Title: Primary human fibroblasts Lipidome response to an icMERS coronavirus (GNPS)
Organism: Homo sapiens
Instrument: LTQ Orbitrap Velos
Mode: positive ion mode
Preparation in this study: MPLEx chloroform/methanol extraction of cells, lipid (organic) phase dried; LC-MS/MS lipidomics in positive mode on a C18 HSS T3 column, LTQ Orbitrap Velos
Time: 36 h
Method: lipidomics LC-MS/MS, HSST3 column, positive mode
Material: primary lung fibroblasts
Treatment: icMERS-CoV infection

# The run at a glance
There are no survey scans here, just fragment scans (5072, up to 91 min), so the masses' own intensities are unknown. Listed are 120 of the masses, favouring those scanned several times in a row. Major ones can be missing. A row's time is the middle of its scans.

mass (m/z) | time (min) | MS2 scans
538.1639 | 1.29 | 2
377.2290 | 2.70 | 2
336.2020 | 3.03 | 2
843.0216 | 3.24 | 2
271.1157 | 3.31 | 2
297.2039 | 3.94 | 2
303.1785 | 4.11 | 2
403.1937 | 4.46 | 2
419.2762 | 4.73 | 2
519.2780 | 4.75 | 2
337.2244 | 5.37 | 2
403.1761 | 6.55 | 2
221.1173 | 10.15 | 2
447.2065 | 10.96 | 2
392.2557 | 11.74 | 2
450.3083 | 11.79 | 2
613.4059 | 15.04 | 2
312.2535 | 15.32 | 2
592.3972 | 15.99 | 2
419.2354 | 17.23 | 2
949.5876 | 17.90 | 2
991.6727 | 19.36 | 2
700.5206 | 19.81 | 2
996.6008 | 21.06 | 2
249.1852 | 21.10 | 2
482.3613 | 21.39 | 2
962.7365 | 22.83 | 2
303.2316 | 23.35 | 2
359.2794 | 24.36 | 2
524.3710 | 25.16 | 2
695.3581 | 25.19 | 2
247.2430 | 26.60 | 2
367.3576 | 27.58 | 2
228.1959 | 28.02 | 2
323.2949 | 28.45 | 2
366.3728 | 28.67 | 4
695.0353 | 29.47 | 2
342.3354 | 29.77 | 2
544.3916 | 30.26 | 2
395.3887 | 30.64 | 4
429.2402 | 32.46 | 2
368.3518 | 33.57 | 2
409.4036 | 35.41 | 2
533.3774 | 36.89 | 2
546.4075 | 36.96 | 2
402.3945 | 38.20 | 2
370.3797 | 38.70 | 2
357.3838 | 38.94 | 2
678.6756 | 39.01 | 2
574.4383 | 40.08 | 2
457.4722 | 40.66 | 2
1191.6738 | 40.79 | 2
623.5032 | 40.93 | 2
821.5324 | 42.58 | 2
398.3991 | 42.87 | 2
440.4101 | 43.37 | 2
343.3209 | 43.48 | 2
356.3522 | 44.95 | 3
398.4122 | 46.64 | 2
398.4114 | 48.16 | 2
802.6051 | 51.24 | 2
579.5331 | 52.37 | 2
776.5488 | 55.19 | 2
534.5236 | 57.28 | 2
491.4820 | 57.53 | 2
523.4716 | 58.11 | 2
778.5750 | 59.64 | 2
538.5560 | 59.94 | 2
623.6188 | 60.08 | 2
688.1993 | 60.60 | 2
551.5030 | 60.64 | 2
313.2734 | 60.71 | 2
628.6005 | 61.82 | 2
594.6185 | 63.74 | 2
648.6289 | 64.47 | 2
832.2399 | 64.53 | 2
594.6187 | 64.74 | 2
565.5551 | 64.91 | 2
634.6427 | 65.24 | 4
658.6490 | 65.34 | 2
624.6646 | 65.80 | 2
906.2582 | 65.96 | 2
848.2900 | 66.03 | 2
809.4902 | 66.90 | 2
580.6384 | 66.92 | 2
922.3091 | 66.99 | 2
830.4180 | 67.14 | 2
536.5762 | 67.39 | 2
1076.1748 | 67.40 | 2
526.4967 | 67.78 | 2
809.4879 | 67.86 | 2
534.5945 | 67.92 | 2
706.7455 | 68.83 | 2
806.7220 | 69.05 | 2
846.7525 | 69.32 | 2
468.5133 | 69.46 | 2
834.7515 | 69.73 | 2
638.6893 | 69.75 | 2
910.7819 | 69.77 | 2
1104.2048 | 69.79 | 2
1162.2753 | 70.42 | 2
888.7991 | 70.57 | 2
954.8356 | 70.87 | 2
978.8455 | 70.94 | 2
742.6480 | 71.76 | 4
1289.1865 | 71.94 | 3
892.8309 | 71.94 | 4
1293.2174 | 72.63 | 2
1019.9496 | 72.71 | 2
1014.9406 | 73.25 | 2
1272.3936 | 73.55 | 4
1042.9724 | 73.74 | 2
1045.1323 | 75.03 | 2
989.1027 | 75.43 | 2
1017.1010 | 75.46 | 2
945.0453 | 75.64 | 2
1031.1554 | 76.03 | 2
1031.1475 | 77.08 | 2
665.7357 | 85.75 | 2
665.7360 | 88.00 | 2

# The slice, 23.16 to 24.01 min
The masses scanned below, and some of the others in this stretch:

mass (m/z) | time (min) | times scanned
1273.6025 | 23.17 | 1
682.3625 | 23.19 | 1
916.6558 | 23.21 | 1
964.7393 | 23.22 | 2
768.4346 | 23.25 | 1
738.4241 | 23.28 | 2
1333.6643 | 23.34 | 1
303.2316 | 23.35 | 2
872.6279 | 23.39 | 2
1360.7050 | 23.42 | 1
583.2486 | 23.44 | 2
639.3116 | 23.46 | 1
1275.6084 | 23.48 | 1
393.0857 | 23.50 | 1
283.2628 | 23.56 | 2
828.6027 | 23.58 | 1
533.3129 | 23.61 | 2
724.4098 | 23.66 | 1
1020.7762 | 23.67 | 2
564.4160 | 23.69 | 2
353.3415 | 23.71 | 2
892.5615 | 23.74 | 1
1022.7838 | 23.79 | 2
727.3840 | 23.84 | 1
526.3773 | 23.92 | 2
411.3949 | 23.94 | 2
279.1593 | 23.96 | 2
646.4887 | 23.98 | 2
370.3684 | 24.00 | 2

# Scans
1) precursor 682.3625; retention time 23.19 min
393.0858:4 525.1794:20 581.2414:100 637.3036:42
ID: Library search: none. Tentative formulas, best first: C31H56NO15+ 0.29; C35H56NO10S+ 0.20. Losses from the precursor: C2H7N to 637.3036.

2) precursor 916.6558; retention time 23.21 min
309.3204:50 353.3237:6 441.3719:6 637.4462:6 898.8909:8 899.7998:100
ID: Tentative composition C46H94NO16+. This scan alone may not settle the call. Some main peaks are unassigned, so the spectrum may be mixed.

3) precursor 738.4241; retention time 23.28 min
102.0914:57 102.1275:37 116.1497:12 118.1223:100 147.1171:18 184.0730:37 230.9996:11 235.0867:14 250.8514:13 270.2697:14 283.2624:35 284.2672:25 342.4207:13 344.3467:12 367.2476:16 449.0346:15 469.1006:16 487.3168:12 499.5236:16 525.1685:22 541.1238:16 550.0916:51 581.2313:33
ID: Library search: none. Formula: undetermined. Small ions: 147.1171 C11H15+, 118.1223 C6H16NO+, 102.1275 C6H16N+.

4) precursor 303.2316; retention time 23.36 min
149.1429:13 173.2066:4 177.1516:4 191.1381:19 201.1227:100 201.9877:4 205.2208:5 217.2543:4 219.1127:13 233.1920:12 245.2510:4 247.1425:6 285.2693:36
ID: Ion formula C20H31O2+; adduct and structure open. This scan alone may not settle the call. Some main peaks are unassigned, so the spectrum may be mixed.

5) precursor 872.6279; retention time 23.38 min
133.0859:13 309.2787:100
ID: Ion C44H90NO15+, likely [M+NH4]+ of C44H86O15; structure open. (p = 0.91).
Ranked candidates for C44H86O15 [M+NH4]+: 20% CCCCCCCCC=CCCCCCCCC(=O)OCCOCCOCCOCCOCCOCCOCCOCCOCCOCCOCCOCCOCCO (in silico); 80% other
Annotated peaks: m/z 133.0859 C6H13O3+; m/z 309.2787 C20H37O2+

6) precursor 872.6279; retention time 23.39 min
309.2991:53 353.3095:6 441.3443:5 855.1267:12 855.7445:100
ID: Ion formula C44H90NO15+; adduct and structure open. This scan alone may not settle the call. Some main peaks are unassigned, so the spectrum may be mixed.

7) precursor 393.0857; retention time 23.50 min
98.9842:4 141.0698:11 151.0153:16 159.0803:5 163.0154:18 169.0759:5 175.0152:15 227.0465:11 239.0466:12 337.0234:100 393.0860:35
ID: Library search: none. Formula: undetermined. Losses from the precursor: C4H8 to 337.0234. Small ions: 141.0698 C11H9+.

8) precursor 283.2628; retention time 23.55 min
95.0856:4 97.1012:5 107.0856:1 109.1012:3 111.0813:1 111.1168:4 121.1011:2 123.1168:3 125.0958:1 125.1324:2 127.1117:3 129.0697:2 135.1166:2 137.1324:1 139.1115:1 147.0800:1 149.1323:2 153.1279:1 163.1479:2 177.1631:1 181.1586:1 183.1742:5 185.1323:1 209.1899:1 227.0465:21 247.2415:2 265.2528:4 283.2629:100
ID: Ion C18H35O2+, likely [M+H]+ of C18H34O2; structure open. (p = 0.74).
Annotated peaks: m/z 95.0856 C7H11+ (loss of C11H24O2); m/z 97.1012 C7H13+ (loss of C11H22O2); m/z 107.0856 C8H11+; m/z 109.1012 C8H13+ (loss of C10H22O2); m/z 111.0813 C7H11O+ (loss of C11H24O); m/z 111.1168 C8H15+ (loss of C10H20O2); m/z 121.1011 C9H13+; m/z 123.1168 C9H15+ (loss of C9H20O2); m/z 125.0958 C8H13O+ (loss of C10H22O); m/z 125.1324 C9H17+ (loss of C9H18O2); m/z 127.1117 C8H15O+ (loss of C10H20O); m/z 135.1166 C10H15+; m/z 137.1324 C10H17+ (loss of C8H18O2); m/z 139.1115 C9H15O+ (loss of C9H20O); m/z 149.1323 C11H17+; m/z 153.1279 C10H17O+ (loss of C8H18O); m/z 181.1586 C12H21O+ (loss of C6H14O); m/z 183.1742 C12H23O+ (loss of C6H12O); m/z 209.1899 C14H25O+ (loss of C4H10O); m/z 247.2415 C18H31+ (loss of 2 H2O); m/z 265.2528 C18H33O+ (loss of H2O); m/z 283.2629 C18H35O2+ precursor

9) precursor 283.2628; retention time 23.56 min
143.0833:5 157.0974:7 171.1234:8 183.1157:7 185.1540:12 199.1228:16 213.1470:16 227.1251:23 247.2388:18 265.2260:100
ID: Tentative composition C18H35O2+. Some main peaks are unassigned, so the spectrum may be mixed.

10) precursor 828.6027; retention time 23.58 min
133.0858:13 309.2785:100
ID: Tentatively CCCCCCCCC=CCCCCCCCC(=O)OCCOCCOCCOCCOCCOCCOCCOCCOCCOCCOCCOCCO or a related isomer (C42H82O14, [M+NH4]+). (p = 0.51).
Ranked candidates for C42H82O14 [M+NH4]+: 30% CCCCCCCCC=CCCCCCCCC(=O)OCCOCCOCCOCCOCCOCCOCCOCCOCCOCCOCCOCCO; 13% CCCCCCCCC=CCCCCCCCC(=O)C(O)COCCOCCOCCOCCOCCOCCOCCOCCOCCOCCOCCO; 57% other
Annotated peaks: m/z 133.0858 C6H13O3+; m/z 309.2785 C20H37O2+

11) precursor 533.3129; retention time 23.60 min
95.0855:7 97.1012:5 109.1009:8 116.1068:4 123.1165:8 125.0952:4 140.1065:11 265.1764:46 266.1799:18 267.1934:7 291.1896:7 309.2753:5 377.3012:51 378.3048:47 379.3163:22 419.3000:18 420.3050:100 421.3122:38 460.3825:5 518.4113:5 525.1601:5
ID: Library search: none. Formula: undetermined. Small ions: 123.1165 C9H15+, 109.1009 C8H13+, 97.1012 C7H13+, 95.0855 C7H11+.

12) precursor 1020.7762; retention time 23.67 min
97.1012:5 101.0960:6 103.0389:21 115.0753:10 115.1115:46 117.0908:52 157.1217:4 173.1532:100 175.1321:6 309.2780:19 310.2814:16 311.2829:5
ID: Tentative composition C52H110NO17+. (p = 0.64).
Ranked candidates for C52H106O17 [M+NH4]+: 48% CCCCOCC(C)OCC(C)OCC(C)OCC(C)OCC(C)OCC(C)OCC(C)OCC(C)OCC(C)OCC(C)OCC(C)OCC(C)OCC(C)OCC(C)OCC(C)OCC(C)O; 52% other
Annotated peaks: m/z 97.1012 C7H13+; m/z 101.0960 C6H13O+; m/z 103.0389 C4H7O3+; m/z 115.0753 C6H11O2+; m/z 115.1115 C7H15O+; m/z 117.0908 C6H13O2+; m/z 157.1217 C9H17O2+; m/z 173.1532 C10H21O2+; m/z 175.1321 C9H19O3+; m/z 309.2780 C20H37O2+

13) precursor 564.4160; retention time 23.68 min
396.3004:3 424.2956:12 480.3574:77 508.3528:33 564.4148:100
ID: Tentative composition C35H54N3O3+. (p = 0.52).
Annotated peaks: m/z 396.3004 C25H38N3O+ (loss of C10H16O2); m/z 424.2956 C26H38N3O2+ (loss of C9H16O); m/z 480.3574 C30H46N3O2+ (loss of C5H8O); m/z 508.3528 C31H46N3O3+ (loss of C4H8); m/z 564.4148 C35H54N3O3+ precursor

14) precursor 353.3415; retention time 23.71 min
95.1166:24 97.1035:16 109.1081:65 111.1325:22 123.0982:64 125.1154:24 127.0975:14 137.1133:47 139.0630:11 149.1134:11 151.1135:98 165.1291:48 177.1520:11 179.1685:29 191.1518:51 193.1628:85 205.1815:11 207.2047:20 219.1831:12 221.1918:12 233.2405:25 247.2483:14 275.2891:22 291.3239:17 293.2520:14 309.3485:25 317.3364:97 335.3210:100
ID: Ion formula C23H45O2+; adduct and structure open. This scan alone may not settle the call. Some main peaks are unassigned, so the spectrum may be mixed.

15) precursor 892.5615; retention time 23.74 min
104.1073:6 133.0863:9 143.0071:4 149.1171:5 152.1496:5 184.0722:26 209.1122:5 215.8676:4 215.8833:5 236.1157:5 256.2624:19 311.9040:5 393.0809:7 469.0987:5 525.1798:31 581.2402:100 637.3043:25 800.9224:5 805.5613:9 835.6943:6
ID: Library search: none. Formula: undetermined. Small ions: 133.0863 C6H13O3+, 104.1073 C5H14NO+.

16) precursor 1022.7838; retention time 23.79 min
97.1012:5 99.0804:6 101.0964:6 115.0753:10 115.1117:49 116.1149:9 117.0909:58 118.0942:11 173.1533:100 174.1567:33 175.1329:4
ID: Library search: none. Formula: undetermined. Small ions: 101.0964 C6H13O+, 97.1012 C7H13+.

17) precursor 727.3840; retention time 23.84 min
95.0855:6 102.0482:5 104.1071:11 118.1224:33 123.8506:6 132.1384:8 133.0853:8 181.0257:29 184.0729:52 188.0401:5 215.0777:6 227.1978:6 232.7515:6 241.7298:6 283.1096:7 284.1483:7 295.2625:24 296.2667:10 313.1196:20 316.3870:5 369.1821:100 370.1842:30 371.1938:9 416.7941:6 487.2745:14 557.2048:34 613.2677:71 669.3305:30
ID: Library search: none. Formula: undetermined. Small ions: 132.1384 C7H18NO+, 118.1224 C6H16NO+, 104.1071 C5H14NO+, 95.0855 C7H11+.

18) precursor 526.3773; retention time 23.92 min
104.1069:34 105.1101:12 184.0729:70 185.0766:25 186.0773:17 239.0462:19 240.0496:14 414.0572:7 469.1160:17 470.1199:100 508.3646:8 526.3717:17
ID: Tentative composition C26H55NO7P+. The selected precursor is its M+2 isotope peak.

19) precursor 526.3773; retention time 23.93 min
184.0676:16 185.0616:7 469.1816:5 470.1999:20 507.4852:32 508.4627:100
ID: Tentative composition C26H55NO7P+. The selected precursor is its M+2 isotope peak.

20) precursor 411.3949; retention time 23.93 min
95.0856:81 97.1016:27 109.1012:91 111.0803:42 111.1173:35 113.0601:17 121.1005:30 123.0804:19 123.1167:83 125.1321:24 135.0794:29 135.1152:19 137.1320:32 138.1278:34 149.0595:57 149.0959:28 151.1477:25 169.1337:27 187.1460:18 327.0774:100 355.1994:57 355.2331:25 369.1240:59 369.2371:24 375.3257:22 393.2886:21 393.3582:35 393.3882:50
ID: Tentative composition C25H51N2O2+. Another ion of the same compound would help confirm this. (p = 0.78).
Annotated peaks: m/z 95.0856 C7H11+; m/z 97.1016 C7H13+; m/z 109.1012 C8H13+; m/z 111.0803 C7H11O+; m/z 111.1173 C8H15+; m/z 113.0601 C6H9O2+; m/z 121.1005 C9H13+; m/z 123.0804 C8H11O+; m/z 123.1167 C9H15+; m/z 125.1321 C9H17+; m/z 135.0794 C9H11O+; m/z 137.1320 C10H17+; m/z 138.1278 C9H16N+; m/z 149.0959 C10H13O+; m/z 151.1477 C11H19+; m/z 169.1337 C9H17N2O+

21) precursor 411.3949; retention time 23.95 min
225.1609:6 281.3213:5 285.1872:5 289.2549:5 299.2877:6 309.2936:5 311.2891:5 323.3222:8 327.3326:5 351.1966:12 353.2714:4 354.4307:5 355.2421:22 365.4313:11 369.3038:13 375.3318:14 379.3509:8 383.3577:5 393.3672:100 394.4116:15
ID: Tentative composition C25H51N2O2+. Another ion of the same compound would help confirm this. Some main peaks are unassigned, so the spectrum may be mixed.

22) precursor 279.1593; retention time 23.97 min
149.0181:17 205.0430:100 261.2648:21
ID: Ion formula C16H23O4+; adduct and structure open. This scan alone may not settle the call. Some main peaks are unassigned, so the spectrum may be mixed.

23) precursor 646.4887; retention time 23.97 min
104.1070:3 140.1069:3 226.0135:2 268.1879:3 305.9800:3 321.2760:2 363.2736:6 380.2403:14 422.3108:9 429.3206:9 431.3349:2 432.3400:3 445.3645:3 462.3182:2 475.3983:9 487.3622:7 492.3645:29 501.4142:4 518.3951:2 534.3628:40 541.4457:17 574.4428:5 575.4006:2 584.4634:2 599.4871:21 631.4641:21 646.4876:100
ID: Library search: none. Tentative formulas, best first: C35H68NO9+ 0.39. Small ions: 104.1070 C5H14NO+.

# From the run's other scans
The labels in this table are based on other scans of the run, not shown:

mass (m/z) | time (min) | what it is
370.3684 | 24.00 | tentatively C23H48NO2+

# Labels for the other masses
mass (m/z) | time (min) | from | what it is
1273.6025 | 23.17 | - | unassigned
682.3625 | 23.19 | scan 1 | unassigned
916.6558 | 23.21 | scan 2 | tentatively C46H94NO16+ (the spectrum may be mixed)
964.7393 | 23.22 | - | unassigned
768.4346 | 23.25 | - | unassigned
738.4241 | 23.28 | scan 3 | unassigned
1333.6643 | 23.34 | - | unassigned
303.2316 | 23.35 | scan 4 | probably C20H31O2+ (the spectrum may be mixed)
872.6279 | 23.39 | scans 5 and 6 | probably C44H86O15 [M+NH4]+
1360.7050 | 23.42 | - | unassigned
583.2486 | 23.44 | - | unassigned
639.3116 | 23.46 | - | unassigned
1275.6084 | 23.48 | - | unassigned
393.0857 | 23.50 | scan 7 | unassigned
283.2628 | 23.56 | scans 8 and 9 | probably C18H34O2 [M+H]+
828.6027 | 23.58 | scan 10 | tentatively CCCCCCCCC=CCCCCCCCC(=O)OCCOCCOCCOCCOCCOCCOCCOCCOCCOCCOCCOCCO or an isomer, C42H82O14 [M+NH4]+, usually a lab contaminant
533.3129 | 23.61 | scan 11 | unassigned
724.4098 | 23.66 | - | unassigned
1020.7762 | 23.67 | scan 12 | tentatively C52H110NO17+
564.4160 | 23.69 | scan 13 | tentatively C35H54N3O3+
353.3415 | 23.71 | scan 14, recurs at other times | probably C23H45O2+ (the spectrum may be mixed) (perhaps background, or a peak's tail)
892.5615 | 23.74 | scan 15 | unassigned
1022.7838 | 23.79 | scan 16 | unassigned
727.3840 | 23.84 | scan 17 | unassigned
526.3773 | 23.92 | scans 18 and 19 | perhaps an isotope peak of C26H55NO7P+
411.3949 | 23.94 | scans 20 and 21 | tentatively C25H51N2O2+
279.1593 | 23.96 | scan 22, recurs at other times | probably C16H23O4+ (the spectrum may be mixed) (perhaps background, or a peak's tail)
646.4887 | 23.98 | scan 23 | unassigned